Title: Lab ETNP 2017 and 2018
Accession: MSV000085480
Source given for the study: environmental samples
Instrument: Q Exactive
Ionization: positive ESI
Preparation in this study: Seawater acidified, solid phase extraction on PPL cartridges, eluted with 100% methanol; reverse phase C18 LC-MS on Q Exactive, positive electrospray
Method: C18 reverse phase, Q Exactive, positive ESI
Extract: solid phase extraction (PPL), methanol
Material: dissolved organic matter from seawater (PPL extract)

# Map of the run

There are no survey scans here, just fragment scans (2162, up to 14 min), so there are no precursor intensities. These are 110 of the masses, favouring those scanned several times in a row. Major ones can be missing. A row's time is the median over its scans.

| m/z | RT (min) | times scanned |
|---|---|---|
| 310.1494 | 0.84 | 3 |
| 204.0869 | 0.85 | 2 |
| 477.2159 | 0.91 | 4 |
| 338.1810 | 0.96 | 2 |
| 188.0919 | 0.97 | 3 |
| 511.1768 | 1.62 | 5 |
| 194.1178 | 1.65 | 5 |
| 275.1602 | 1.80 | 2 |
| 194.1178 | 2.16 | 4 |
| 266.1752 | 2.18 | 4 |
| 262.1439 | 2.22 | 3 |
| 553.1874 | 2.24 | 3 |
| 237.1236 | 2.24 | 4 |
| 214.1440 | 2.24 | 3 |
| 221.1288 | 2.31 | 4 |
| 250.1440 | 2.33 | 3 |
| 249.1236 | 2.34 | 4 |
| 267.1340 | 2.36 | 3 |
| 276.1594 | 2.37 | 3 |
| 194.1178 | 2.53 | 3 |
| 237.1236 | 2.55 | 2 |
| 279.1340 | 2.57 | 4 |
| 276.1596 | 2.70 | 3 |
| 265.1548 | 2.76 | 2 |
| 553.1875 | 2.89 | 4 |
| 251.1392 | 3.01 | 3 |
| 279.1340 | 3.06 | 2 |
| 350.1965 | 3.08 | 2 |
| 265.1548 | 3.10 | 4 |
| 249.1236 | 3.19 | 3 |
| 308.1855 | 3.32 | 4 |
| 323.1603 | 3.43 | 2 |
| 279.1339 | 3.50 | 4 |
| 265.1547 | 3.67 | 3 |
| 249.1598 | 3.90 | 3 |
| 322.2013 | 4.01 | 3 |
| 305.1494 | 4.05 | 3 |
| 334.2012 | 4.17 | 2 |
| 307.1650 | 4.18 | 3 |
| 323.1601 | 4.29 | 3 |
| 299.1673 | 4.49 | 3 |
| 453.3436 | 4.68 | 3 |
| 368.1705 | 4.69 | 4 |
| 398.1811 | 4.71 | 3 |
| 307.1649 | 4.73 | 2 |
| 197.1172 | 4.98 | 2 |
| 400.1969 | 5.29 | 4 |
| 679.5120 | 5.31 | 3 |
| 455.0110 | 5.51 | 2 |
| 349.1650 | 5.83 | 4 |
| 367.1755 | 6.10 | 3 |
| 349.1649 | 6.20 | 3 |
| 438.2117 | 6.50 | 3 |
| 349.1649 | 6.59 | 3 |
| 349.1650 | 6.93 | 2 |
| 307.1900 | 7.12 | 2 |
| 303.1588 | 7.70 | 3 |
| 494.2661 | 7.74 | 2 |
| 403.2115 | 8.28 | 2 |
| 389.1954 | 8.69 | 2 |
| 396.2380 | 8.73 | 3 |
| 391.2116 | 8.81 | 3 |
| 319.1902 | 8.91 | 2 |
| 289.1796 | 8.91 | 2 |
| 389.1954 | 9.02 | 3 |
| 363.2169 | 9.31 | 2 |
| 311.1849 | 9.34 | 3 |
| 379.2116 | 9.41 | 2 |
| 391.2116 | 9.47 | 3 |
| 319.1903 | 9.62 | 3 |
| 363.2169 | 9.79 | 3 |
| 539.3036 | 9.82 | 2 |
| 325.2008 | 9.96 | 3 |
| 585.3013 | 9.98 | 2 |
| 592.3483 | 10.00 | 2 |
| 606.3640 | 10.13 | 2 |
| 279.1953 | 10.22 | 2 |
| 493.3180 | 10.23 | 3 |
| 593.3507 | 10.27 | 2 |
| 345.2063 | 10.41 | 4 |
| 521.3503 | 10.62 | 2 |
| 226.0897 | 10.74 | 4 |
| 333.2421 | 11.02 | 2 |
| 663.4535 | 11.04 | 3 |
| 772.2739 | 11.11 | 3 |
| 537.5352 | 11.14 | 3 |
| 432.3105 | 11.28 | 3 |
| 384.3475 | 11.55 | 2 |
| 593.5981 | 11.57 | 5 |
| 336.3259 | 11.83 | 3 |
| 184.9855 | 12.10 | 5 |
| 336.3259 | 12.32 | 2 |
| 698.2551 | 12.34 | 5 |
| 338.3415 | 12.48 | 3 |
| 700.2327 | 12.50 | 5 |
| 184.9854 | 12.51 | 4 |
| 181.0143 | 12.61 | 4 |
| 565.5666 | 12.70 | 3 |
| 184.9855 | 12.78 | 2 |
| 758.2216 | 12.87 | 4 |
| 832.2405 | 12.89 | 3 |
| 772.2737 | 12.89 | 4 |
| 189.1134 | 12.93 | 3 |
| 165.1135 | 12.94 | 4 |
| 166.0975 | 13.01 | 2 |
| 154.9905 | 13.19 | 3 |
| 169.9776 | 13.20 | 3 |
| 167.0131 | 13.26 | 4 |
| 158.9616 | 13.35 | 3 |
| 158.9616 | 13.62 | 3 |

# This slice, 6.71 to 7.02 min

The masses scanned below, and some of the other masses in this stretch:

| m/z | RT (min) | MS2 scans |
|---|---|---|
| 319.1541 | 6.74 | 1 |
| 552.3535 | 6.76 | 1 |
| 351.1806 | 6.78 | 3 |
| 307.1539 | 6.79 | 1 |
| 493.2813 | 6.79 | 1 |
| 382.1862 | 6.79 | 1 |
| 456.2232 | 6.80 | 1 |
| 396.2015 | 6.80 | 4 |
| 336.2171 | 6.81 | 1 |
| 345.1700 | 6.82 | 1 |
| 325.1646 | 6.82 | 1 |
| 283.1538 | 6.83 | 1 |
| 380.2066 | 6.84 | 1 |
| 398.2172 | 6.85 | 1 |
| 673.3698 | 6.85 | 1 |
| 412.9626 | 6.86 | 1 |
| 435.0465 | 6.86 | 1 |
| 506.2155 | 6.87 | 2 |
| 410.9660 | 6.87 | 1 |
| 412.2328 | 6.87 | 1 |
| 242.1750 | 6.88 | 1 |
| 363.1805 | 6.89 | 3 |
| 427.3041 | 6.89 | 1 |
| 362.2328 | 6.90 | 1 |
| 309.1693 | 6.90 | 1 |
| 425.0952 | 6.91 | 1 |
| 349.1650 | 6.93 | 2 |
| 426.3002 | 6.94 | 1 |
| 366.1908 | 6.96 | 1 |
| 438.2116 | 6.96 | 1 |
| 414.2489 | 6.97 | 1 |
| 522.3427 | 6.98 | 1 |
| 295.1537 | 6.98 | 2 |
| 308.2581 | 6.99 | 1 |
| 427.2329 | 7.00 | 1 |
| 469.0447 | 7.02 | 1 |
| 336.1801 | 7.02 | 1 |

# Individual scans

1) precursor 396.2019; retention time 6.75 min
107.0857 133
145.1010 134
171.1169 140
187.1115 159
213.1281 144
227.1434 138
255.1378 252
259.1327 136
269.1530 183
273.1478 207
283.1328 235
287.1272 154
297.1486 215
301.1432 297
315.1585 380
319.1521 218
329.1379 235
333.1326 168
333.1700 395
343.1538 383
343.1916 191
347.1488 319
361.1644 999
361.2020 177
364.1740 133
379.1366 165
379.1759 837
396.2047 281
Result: Likely formula C20H26O7 ([M+NH4]+, ion C20H30NO7+). (p = 0.96).
Peak formulas, by exact mass: 396.2047 precursor | 379.1759 C20H27O7+ (NH3 lost) | 364.1740 C19H26NO6+ (CH4O lost) | 361.1644 C20H25O6+ (H2O + NH3 lost) | 347.1488 C19H23O6+ | 343.1538 C20H23O5+ (2 H2O + NH3 lost) | 333.1700 C19H25O5+ (CH5NO2 lost) | 333.1326 C18H21O6+ | 329.1379 C19H21O5+ | 315.1585 C19H23O4+ | 301.1432 C18H21O4+ | 297.1486 C19H21O3+ | 287.1272 C17H19O4+ | 283.1328 C18H19O3+ | 273.1478 C17H21O3+ | 269.1530 C18H21O2+ | 259.1327 C16H19O3+ | 255.1378 C17H19O2+ | 227.1434 C16H19O+ | 213.1281 C15H17O+ | 187.1115 C13H15O+ | 171.1169 C13H15+ | 107.0857 C8H11+

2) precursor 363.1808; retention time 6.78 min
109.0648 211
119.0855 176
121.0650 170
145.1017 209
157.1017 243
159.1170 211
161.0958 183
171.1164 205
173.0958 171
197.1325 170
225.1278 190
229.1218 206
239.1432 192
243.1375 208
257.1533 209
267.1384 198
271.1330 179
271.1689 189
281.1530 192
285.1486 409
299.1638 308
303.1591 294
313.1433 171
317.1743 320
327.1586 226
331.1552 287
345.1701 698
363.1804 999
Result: Ion formula C20H27O6+; adduct and structure open. (p = 1.00).
Peak formulas, by exact mass: 363.1804 precursor | 345.1701 C20H25O5+ (H2O lost) | 331.1552 C19H23O5+ (CH4O lost) | 327.1586 C20H23O4+ (2 H2O lost) | 317.1743 C19H25O4+ (CH2O2 lost) | 313.1433 C19H21O4+ | 303.1591 C18H23O4+ (C2H4O2 lost) | 299.1638 C19H23O3+ (CH2O2 + H2O lost) | 285.1486 C18H21O3+ (C2H6O3 lost) | 281.1530 C19H21O2+ | 271.1689 C18H23O2+ (C2H4O4 lost) | 271.1330 C17H19O3+ (C3H8O3 lost) | 267.1384 C18H19O2+ | 257.1533 C17H21O2+ | 243.1375 C16H19O2+ | 239.1432 C17H19O+ | 229.1218 C15H17O2+ | 225.1278 C16H17O+ | 197.1325 C15H17+ | 173.0958 C12H13O+ | 171.1164 C13H15+ | 161.0958 C11H13O+ | 159.1170 C12H15+ | 157.1017 C12H13+ | 121.0650 C8H9O+ | 119.0855 C9H11+ | 109.0648 C7H9O+

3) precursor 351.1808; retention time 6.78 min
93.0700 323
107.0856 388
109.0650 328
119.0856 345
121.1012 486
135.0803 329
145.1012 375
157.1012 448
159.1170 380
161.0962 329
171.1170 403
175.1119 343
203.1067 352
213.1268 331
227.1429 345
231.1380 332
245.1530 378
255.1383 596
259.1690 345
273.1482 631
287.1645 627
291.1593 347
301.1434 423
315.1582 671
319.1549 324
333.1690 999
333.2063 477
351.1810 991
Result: Ion formula C19H27O6+; adduct and structure open. (p = 1.00).
Peak formulas, by exact mass: 351.1810 precursor | 333.1690 C19H25O5+ (H2O lost) | 319.1549 C18H23O5+ (CH4O lost) | 315.1582 C19H23O4+ (2 H2O lost) | 301.1434 C18H21O4+ | 291.1593 C17H23O4+ (C2H4O2 lost) | 287.1645 C18H23O3+ (CH2O2 + H2O lost) | 273.1482 C17H21O3+ (C2H6O3 lost) | 259.1690 C17H23O2+ (C2H4O4 lost) | 255.1383 C17H19O2+ | 245.1530 C16H21O2+ | 231.1380 C15H19O2+ | 227.1429 C16H19O+ | 213.1268 C15H17O+ | 203.1067 C13H15O2+ | 175.1119 C12H15O+ | 171.1170 C13H15+ | 161.0962 C11H13O+ | 159.1170 C12H15+ | 157.1012 C12H13+ | 119.0856 C9H11+ | 109.0650 C7H9O+ | 107.0856 C8H11+ | 93.0700 C7H9+

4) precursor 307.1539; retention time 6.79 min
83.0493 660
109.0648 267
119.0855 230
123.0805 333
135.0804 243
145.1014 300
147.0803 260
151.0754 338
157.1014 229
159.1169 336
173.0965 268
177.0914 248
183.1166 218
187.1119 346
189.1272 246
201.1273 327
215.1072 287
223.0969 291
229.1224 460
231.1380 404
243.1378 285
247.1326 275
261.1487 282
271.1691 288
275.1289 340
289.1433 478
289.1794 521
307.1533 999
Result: Ion formula C17H23O5+; adduct and structure open. (p = 1.00).
Chance of each structure for C17H22O5 [M+H]+: 0.11 Tenulin, CC1CC2OC(=O)C3(C)C2C(OC3(C)O)C2(C)C(=O)C=CC12 | 0.89 something else
Peak formulas, by exact mass: 307.1533 precursor | 289.1433 C17H21O4+ (H2O lost) | 275.1289 C16H19O4+ (CH4O lost) | 261.1487 C16H21O3+ (CH2O2 lost) | 247.1326 C15H19O3+ (C2H4O2 lost) | 243.1378 C16H19O2+ (CH2O2 + H2O lost) | 231.1380 C15H19O2+ (C2H4O3 lost) | 229.1224 C15H17O2+ (C2H6O3 lost) | 223.0969 C12H15O4+ (C5H8O lost) | 215.1072 C14H15O2+ (C3H8O3 lost) | 201.1273 C14H17O+ | 189.1272 C13H17O+ | 187.1119 C13H15O+ | 183.1166 C14H15+ | 177.0914 C11H13O2+ | 173.0965 C12H13O+ | 159.1169 C12H15+ | 157.1014 C12H13+ | 151.0754 C9H11O2+ | 147.0803 C10H11O+ | 123.0805 C8H11O+ | 119.0855 C9H11+ | 109.0648 C7H9O+ | 83.0493 C5H7O+

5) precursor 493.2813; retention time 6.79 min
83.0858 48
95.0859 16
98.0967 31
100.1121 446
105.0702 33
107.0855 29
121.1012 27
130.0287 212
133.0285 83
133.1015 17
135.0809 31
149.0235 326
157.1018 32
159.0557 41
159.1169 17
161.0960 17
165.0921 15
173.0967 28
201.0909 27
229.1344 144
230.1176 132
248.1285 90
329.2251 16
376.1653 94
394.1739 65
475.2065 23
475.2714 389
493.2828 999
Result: Ion formula C28H37N4O4+; adduct and structure open. (p = 0.96). Likely class: Benzene and substituted derivatives.
Peak formulas, by exact mass: 493.2828 precursor | 475.2714 C28H35N4O3+ (H2O lost) | 376.1653 C22H22N3O3+ | 248.1285 C14H18NO3+ | 230.1176 C14H16NO2+ | 229.1344 C14H17N2O+ | 201.0909 C13H13O2+ | 173.0967 C12H13O+ | 159.0557 C9H7N2O+ | 157.1018 C12H13+ | 149.0235 C8H5O3+ | 133.0285 C8H5O2+ | 107.0855 C8H11+ | 105.0702 C8H9+ | 100.1121 C6H14N+ | 98.0967 C6H12N+ | 83.0858 C6H11+

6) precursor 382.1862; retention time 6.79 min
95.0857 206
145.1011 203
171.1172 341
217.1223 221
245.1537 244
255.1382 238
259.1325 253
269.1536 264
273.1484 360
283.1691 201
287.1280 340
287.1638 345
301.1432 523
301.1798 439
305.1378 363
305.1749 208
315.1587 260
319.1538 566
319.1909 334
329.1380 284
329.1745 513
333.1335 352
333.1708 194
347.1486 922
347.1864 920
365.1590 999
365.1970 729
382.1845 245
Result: Likely formula C19H24O7 ([M+NH4]+, ion C19H28NO7+). (p = 0.93).
Peak formulas, by exact mass: 382.1845 precursor | 365.1590 C19H25O7+ (NH3 lost) | 347.1486 C19H23O6+ (H2O + NH3 lost) | 333.1335 C18H21O6+ | 329.1380 C19H21O5+ (2 H2O + NH3 lost) | 319.1538 C18H23O5+ (CH5NO2 lost) | 305.1749 C18H25O4+ (CH3NO3 lost) | 305.1378 C17H21O5+ (C2H7NO2 lost) | 301.1432 C18H21O4+ | 287.1638 C18H23O3+ (CH5NO4 lost) | 287.1280 C17H19O4+ | 273.1484 C17H21O3+ | 269.1536 C18H21O2+ | 259.1325 C16H19O3+ | 255.1382 C17H19O2+ | 245.1537 C16H21O2+ | 217.1223 C14H17O2+ | 171.1172 C13H15+ | 95.0857 C7H11+

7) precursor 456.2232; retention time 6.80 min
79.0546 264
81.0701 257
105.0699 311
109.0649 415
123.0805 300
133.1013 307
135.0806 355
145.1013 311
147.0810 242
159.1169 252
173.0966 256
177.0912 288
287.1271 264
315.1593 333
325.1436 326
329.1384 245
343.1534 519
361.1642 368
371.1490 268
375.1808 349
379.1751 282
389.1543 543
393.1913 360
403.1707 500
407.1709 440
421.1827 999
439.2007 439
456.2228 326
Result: Likely formula C22H30O9 ([M+NH4]+, ion C22H34NO9+). (p = 0.95).
Peak formulas, by exact mass: 456.2228 precursor | 407.1709 C21H27O8+ | 393.1913 C21H29O7+ (CH5NO2 lost) | 379.1751 C20H27O7+ (C2H7NO2 lost) | 375.1808 C21H27O6+ | 371.1490 C21H23O6+ | 361.1642 C20H25O6+ | 343.1534 C20H23O5+ | 329.1384 C19H21O5+ | 325.1436 C20H21O4+ | 315.1593 C19H23O4+ | 177.0912 C11H13O2+ | 173.0966 C12H13O+ | 159.1169 C12H15+ | 147.0810 C10H11O+ | 123.0805 C8H11O+ | 109.0649 C7H9O+ | 105.0699 C8H9+ | 81.0701 C6H9+ | 79.0546 C6H7+

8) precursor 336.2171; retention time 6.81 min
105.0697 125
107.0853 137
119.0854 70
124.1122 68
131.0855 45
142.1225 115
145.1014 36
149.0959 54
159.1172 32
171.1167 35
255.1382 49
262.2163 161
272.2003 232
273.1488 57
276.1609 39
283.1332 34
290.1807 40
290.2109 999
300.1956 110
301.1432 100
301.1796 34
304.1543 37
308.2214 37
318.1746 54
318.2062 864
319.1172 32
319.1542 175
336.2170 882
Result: Ion formula C19H30NO4+; adduct and structure open. (p = 1.00).
Peak formulas, by exact mass: 336.2170 precursor | 318.2062 C19H28NO3+ (H2O lost) | 300.1956 C19H26NO2+ (2 H2O lost) | 290.2109 C18H28NO2+ (CH2O2 lost) | 273.1488 C17H21O3+ | 272.2003 C18H26NO+ (CH2O2 + H2O lost) | 262.2163 C17H28NO+ (C2H2O3 lost) | 255.1382 C17H19O2+ | 149.0959 C10H13O+ | 142.1225 C8H16NO+ | 131.0855 C10H11+ | 124.1122 C8H14N+ | 119.0854 C9H11+ | 107.0853 C8H11+ | 105.0697 C8H9+

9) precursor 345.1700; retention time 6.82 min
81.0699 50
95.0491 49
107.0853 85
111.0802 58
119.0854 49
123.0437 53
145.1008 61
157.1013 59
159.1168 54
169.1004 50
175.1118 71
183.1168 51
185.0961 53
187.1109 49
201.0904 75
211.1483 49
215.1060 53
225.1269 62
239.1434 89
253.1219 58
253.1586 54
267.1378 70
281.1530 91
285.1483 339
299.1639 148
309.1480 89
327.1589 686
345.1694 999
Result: Ion formula C20H25O5+; adduct and structure open. (p = 1.00).
Peak formulas, by exact mass: 345.1694 precursor | 327.1589 C20H23O4+ (H2O lost) | 309.1480 C20H21O3+ (2 H2O lost) | 299.1639 C19H23O3+ (CH2O2 lost) | 285.1483 C18H21O3+ (C2H4O2 lost) | 281.1530 C19H21O2+ (CH2O2 + H2O lost) | 267.1378 C18H19O2+ (C2H6O3 lost) | 253.1586 C18H21O+ (C2H4O4 lost) | 253.1219 C17H17O2+ (C3H8O3 lost) | 239.1434 C17H19O+ | 225.1269 C16H17O+ | 215.1060 C14H15O2+ | 211.1483 C16H19+ | 201.0904 C13H13O2+ | 187.1109 C13H15O+ | 185.0961 C13H13O+ | 183.1168 C14H15+ | 175.1118 C12H15O+ | 169.1004 C13H13+ | 159.1168 C12H15+ | 157.1013 C12H13+ | 123.0437 C7H7O2+ | 119.0854 C9H11+ | 111.0802 C7H11O+ | 107.0853 C8H11+ | 95.0491 C6H7O+ | 81.0699 C6H9+

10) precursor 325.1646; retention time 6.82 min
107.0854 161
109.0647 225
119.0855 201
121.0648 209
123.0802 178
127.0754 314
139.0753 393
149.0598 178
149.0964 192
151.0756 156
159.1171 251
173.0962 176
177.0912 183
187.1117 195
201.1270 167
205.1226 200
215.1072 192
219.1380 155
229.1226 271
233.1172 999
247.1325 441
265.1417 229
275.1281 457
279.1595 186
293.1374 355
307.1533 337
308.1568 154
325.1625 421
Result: Likely formula C17H24O6 ([M+H]+, ion C17H25O6+). (p = 0.73).
Peak formulas, by exact mass: 325.1625 precursor | 307.1533 C17H23O5+ (H2O lost) | 293.1374 C16H21O5+ (CH4O lost) | 279.1595 C16H23O4+ (CH2O2 lost) | 275.1281 C16H19O4+ | 247.1325 C15H19O3+ (C2H6O3 lost) | 233.1172 C14H17O3+ (C3H8O3 lost) | 229.1226 C15H17O2+ | 219.1380 C14H19O2+ | 215.1072 C14H15O2+ | 205.1226 C13H17O2+ | 201.1270 C14H17O+ | 187.1117 C13H15O+ | 177.0912 C11H13O2+ | 173.0962 C12H13O+ | 159.1171 C12H15+ | 151.0756 C9H11O2+ | 149.0964 C10H13O+ | 149.0598 C9H9O2+ | 139.0753 C8H11O2+ | 127.0754 C7H11O2+ | 123.0802 C8H11O+ | 121.0648 C8H9O+ | 119.0855 C9H11+ | 109.0647 C7H9O+ | 107.0854 C8H11+

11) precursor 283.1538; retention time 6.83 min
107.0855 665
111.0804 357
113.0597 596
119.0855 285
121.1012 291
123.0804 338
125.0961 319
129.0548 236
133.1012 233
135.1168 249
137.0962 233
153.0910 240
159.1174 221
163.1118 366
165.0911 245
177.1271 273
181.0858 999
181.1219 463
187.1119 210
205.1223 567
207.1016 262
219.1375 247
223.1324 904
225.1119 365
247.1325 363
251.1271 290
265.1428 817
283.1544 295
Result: Ion formula C15H23O5+; adduct and structure open. (p = 1.00).
Peak formulas, by exact mass: 283.1544 precursor | 265.1428 C15H21O4+ (H2O lost) | 251.1271 C14H19O4+ (CH4O lost) | 247.1325 C15H19O3+ (2 H2O lost) | 225.1119 C12H17O4+ (C3H6O lost) | 223.1324 C13H19O3+ (C2H4O2 lost) | 219.1375 C14H19O2+ (CH2O2 + H2O lost) | 207.1016 C12H15O3+ (C3H8O2 lost) | 205.1223 C13H17O2+ (C2H6O3 lost) | 187.1119 C13H15O+ | 181.1219 C11H17O2+ | 181.0858 C10H13O3+ | 177.1271 C12H17O+ | 165.0911 C10H13O2+ | 163.1118 C11H15O+ | 159.1174 C12H15+ | 153.0910 C9H13O2+ | 137.0962 C9H13O+ | 135.1168 C10H15+ | 129.0548 C6H9O3+ | 125.0961 C8H13O+ | 123.0804 C8H11O+ | 119.0855 C9H11+ | 113.0597 C6H9O2+ | 111.0804 C7H11O+ | 107.0855 C8H11+

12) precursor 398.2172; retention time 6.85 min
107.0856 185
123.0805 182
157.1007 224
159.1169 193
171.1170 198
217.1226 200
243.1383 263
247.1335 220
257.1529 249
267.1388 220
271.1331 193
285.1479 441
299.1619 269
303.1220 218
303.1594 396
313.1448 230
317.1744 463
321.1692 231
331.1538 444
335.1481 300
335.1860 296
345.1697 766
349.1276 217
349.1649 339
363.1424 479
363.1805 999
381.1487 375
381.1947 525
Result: Likely formula C20H28O7 ([M+NH4]+, ion C20H32NO7+). (p = 0.96).
Peak formulas, by exact mass: 363.1805 C20H27O6+ (H2O + NH3 lost) | 349.1649 C19H25O6+ | 345.1697 C20H25O5+ (2 H2O + NH3 lost) | 335.1860 C19H27O5+ (CH5NO2 lost) | 335.1481 C18H23O6+ | 331.1538 C19H23O5+ | 321.1692 C18H25O5+ (C2H7NO2 lost) | 317.1744 C19H25O4+ | 313.1448 C19H21O4+ | 303.1594 C18H23O4+ | 303.1220 C17H19O5+ | 285.1479 C18H21O3+ | 271.1331 C17H19O3+ | 267.1388 C18H19O2+ | 257.1529 C17H21O2+ | 247.1335 C15H19O3+ | 217.1226 C14H17O2+ | 171.1170 C13H15+ | 159.1169 C12H15+ | 157.1007 C12H13+ | 123.0805 C8H11O+ | 107.0856 C8H11+

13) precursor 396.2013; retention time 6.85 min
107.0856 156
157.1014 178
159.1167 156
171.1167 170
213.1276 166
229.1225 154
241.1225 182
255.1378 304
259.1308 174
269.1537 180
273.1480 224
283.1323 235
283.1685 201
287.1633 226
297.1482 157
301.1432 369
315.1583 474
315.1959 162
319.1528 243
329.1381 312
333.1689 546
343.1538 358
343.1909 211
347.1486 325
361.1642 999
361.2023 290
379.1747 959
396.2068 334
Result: Likely formula C20H26O7 ([M+NH4]+, ion C20H30NO7+). (p = 0.94).
Peak formulas, by exact mass: 379.1747 C20H27O7+ (NH3 lost) | 361.1642 C20H25O6+ (H2O + NH3 lost) | 347.1486 C19H23O6+ | 343.1538 C20H23O5+ (2 H2O + NH3 lost) | 333.1689 C19H25O5+ (CH5NO2 lost) | 329.1381 C19H21O5+ | 319.1528 C18H23O5+ (C2H7NO2 lost) | 315.1583 C19H23O4+ | 301.1432 C18H21O4+ | 297.1482 C19H21O3+ | 287.1633 C18H23O3+ | 283.1685 C19H23O2+ | 283.1323 C18H19O3+ | 273.1480 C17H21O3+ | 269.1537 C18H21O2+ | 255.1378 C17H19O2+ | 229.1225 C15H17O2+ | 213.1276 C15H17O+ | 171.1167 C13H15+ | 159.1167 C12H15+ | 157.1014 C12H13+ | 107.0856 C8H11+

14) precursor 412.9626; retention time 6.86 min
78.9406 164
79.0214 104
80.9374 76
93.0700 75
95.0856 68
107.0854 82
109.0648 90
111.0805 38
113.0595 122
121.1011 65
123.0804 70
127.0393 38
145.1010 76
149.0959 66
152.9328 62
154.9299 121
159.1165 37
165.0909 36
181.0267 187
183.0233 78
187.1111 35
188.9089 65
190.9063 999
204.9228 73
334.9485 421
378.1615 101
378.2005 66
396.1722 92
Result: Low-mass fragments fit 123.0804 C8H11O+, 109.0648 C7H9O+, 107.0854 C8H11+, 95.0856 C7H11+, 93.0700 C7H9+.

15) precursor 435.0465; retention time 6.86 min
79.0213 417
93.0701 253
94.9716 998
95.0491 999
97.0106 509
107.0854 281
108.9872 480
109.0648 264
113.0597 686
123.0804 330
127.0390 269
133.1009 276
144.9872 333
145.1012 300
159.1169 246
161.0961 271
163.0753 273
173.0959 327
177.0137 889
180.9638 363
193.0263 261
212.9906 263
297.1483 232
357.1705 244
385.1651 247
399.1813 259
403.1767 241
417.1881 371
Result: Low-mass fragments fit 159.1169 C12H15+, 127.0390 C6H7O3+, 123.0804 C8H11O+, 113.0597 C6H9O2+, 109.0648 C7H9O+, 107.0854 C8H11+, 95.0491 C6H7O+, 93.0701 C7H9+.

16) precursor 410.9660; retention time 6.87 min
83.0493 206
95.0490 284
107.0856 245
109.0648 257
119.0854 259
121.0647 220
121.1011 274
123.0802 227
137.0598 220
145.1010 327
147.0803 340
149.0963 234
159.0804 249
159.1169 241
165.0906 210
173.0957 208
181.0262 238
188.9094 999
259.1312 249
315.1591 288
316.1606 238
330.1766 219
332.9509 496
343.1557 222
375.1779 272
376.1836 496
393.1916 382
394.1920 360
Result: Low-mass fragments fit 159.1169 C12H15+, 149.0963 C10H13O+, 121.0647 C8H9O+, 119.0854 C9H11+, 109.0648 C7H9O+, 107.0856 C8H11+, 95.0490 C6H7O+, 83.0493 C5H7O+.

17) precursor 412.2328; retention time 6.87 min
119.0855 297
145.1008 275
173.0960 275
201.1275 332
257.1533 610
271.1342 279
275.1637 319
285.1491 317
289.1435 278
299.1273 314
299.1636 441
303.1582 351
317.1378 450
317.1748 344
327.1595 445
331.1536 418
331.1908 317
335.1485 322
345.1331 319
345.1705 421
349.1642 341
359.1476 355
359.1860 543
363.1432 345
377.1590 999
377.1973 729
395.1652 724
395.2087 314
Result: Likely formula C21H30O7 ([M+NH4]+, ion C21H34NO7+). (p = 0.94).
Peak formulas, by exact mass: 377.1973 C21H29O6+ (H2O + NH3 lost) | 359.1860 C21H27O5+ (2 H2O + NH3 lost) | 349.1642 C19H25O6+ | 345.1705 C20H25O5+ | 335.1485 C18H23O6+ | 331.1908 C20H27O4+ | 331.1536 C19H23O5+ | 327.1595 C20H23O4+ | 317.1748 C19H25O4+ | 317.1378 C18H21O5+ | 303.1582 C18H23O4+ | 299.1636 C19H23O3+ | 299.1273 C18H19O4+ | 285.1491 C18H21O3+ | 275.1637 C17H23O3+ | 201.1275 C14H17O+ | 173.0960 C12H13O+ | 119.0855 C9H11+

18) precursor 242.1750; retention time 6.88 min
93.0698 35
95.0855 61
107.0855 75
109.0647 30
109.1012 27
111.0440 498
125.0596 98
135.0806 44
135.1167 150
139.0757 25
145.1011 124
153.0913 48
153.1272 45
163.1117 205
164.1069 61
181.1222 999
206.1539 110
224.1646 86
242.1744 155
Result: Ion formula C13H24NO3+; adduct and structure open. (p = 1.00).
Peak formulas, by exact mass: 242.1744 precursor | 224.1646 C13H22NO2+ (H2O lost) | 206.1539 C13H20NO+ (2 H2O lost) | 181.1222 C11H17O2+ (C2H7NO lost) | 164.1069 C10H14NO+ | 163.1117 C11H15O+ | 153.1272 C10H17O+ (C3H7NO2 lost) | 153.0913 C9H13O2+ (C4H11NO lost) | 135.1167 C10H15+ | 125.0596 C7H9O2+ | 111.0440 C6H7O2+ | 107.0855 C8H11+ | 95.0855 C7H11+

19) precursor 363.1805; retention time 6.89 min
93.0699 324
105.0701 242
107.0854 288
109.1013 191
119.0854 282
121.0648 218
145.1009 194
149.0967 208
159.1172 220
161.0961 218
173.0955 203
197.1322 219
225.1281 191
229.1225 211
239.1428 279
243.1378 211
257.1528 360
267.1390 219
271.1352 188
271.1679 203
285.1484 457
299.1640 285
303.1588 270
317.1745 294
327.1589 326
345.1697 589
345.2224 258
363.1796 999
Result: Ion formula C20H27O6+; adduct and structure open. (p = 1.00).
Peak formulas, by exact mass: 363.1796 precursor | 345.1697 C20H25O5+ (H2O lost) | 327.1589 C20H23O4+ (2 H2O lost) | 317.1745 C19H25O4+ (CH2O2 lost) | 303.1588 C18H23O4+ (C2H4O2 lost) | 299.1640 C19H23O3+ (CH2O2 + H2O lost) | 285.1484 C18H21O3+ (C2H6O3 lost) | 271.1679 C18H23O2+ (C2H4O4 lost) | 267.1390 C18H19O2+ | 257.1528 C17H21O2+ | 243.1378 C16H19O2+ | 239.1428 C17H19O+ | 229.1225 C15H17O2+ | 225.1281 C16H17O+ | 197.1322 C15H17+ | 173.0955 C12H13O+ | 161.0961 C11H13O+ | 159.1172 C12H15+ | 149.0967 C10H13O+ | 121.0648 C8H9O+ | 119.0854 C9H11+ | 109.1013 C8H13+ | 107.0854 C8H11+ | 105.0701 C8H9+ | 93.0699 C7H9+

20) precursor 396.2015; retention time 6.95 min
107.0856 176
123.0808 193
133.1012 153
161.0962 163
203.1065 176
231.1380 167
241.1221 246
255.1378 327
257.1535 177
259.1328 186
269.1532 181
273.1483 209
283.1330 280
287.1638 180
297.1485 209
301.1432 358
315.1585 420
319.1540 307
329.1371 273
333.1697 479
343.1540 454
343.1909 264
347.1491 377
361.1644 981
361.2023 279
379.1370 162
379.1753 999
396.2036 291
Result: Likely formula C20H26O7 ([M+NH4]+, ion C20H30NO7+). (p = 0.98).
Peak formulas, by exact mass: 396.2036 precursor | 379.1753 C20H27O7+ (NH3 lost) | 361.1644 C20H25O6+ (H2O + NH3 lost) | 347.1491 C19H23O6+ | 343.1540 C20H23O5+ (2 H2O + NH3 lost) | 333.1697 C19H25O5+ (CH5NO2 lost) | 329.1371 C19H21O5+ | 319.1540 C18H23O5+ (C2H7NO2 lost) | 315.1585 C19H23O4+ | 301.1432 C18H21O4+ | 297.1485 C19H21O3+ | 287.1638 C18H23O3+ | 283.1330 C18H19O3+ | 273.1483 C17H21O3+ | 269.1532 C18H21O2+ | 259.1328 C16H19O3+ | 257.1535 C17H21O2+ | 255.1378 C17H19O2+ | 231.1380 C15H19O2+ | 203.1065 C13H15O2+ | 161.0962 C11H13O+ | 123.0808 C8H11O+ | 107.0856 C8H11+

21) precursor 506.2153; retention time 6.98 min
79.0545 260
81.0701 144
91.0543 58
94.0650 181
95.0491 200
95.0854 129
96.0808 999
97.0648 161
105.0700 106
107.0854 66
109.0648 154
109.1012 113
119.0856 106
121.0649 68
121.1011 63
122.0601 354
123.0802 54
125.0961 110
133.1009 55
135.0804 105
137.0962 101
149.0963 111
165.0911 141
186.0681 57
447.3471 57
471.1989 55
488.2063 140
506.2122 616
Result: Mass differences fit H2O to 488.2063. Formula candidates: C22H37NO10P+, score 0.51; C29H32NO7+, score 0.31; C27H33NNaO7+, score 0.14. Assuming C22H37NO10P+: assigned product ions: 488.2063 C22H35NO9P+, 165.0911 C10H13O2+, 149.0963 C10H13O+, 137.0962 C9H13O+, 125.0961 C8H13O+, 123.0802 C8H11O+, 122.0601 C7H8NO+, 121.0649 C8H9O+, 119.0856 C9H11+, 109.1012 C8H13+, 109.0648 C7H9O+, 107.0854 C8H11+, 105.0700 C8H9+, 97.0648 C6H9O+, 96.0808 C6H10N+, 95.0854 C7H11+, 95.0491 C6H7O+, 94.0650 C6H8N+, 91.0543 C7H7+, 81.0701 C6H9+, 79.0545 C6H7+.

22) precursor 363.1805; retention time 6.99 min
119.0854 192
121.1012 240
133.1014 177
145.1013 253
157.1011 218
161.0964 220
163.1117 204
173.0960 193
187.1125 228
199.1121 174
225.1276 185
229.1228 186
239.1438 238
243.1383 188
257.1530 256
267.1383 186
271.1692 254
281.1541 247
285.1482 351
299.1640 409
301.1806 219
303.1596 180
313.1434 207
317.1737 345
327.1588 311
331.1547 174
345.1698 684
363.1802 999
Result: Ion formula C20H27O6+; adduct and structure open. (p = 1.00).
Peak formulas, by exact mass: 363.1802 precursor | 345.1698 C20H25O5+ (H2O lost) | 331.1547 C19H23O5+ (CH4O lost) | 327.1588 C20H23O4+ (2 H2O lost) | 317.1737 C19H25O4+ (CH2O2 lost) | 313.1434 C19H21O4+ | 303.1596 C18H23O4+ (C2H4O2 lost) | 301.1806 C19H25O3+ (CH2O3 lost) | 299.1640 C19H23O3+ (CH2O2 + H2O lost) | 285.1482 C18H21O3+ (C2H6O3 lost) | 281.1541 C19H21O2+ | 271.1692 C18H23O2+ (C2H4O4 lost) | 267.1383 C18H19O2+ | 257.1530 C17H21O2+ | 243.1383 C16H19O2+ | 239.1438 C17H19O+ | 229.1228 C15H17O2+ | 225.1276 C16H17O+ | 199.1121 C14H15O+ | 187.1125 C13H15O+ | 173.0960 C12H13O+ | 163.1117 C11H15O+ | 161.0964 C11H13O+ | 157.1011 C12H13+ | 119.0854 C9H11+

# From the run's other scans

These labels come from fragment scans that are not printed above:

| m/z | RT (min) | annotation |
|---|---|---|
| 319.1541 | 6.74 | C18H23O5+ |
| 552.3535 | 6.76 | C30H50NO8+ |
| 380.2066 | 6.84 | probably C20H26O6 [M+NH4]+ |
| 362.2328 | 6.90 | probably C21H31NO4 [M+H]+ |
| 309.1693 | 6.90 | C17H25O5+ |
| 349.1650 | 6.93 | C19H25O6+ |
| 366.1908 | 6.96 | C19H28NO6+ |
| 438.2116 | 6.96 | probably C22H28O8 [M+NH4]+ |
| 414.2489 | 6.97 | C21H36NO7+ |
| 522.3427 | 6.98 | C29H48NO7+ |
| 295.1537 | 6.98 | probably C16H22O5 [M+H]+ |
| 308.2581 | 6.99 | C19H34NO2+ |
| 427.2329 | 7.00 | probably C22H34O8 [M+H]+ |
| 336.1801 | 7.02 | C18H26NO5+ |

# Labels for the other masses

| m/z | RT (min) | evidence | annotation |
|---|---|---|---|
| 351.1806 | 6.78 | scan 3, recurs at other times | C19H27O6+ (perhaps background, or a peak's tail) |
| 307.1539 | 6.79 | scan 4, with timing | probably [M+H-H2O]+ of the molecule that gives 325.1646 (C17H24O6) |
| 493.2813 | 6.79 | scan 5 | C28H37N4O4+ |
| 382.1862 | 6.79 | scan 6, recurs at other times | probably C19H24O7 [M+NH4]+ (perhaps background, or a peak's tail) |
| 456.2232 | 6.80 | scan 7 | probably C22H30O9 [M+NH4]+ |
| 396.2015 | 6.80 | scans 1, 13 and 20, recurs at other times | probably C20H26O7 [M+NH4]+ (perhaps background, or a peak's tail) |
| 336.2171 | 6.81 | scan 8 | C19H30NO4+ |
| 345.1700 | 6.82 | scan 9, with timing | probably [M+H-H2O]+ of the molecule that gives 380.2066 (C20H26O6) |
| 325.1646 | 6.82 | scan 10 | probably C17H24O6 [M+H]+ |
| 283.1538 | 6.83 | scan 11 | C15H23O5+ |
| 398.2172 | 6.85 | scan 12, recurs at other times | probably C20H28O7 [M+NH4]+ (perhaps background, or a peak's tail) |
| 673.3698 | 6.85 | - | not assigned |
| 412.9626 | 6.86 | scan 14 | not assigned |
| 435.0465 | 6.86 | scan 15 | not assigned |
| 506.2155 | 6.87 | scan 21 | not assigned |
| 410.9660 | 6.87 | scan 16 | not assigned |
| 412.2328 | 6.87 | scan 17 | probably C21H30O7 [M+NH4]+ |
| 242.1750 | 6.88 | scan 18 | C13H24NO3+ |
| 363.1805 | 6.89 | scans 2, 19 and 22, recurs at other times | C20H27O6+ (perhaps background, or a peak's tail) |
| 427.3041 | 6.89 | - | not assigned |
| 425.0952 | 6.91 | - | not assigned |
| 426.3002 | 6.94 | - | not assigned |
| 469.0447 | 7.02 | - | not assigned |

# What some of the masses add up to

- At 6.82 min, 2 masses probably come from one molecule, C17H24O6: 325.1646 [M+H]+ and 307.1539 [M+H-H2O]+.
- At 6.84 min, 2 masses probably come from one molecule, C20H26O6: 380.2066 [M+NH4]+ and 345.1700 [M+H-H2O]+.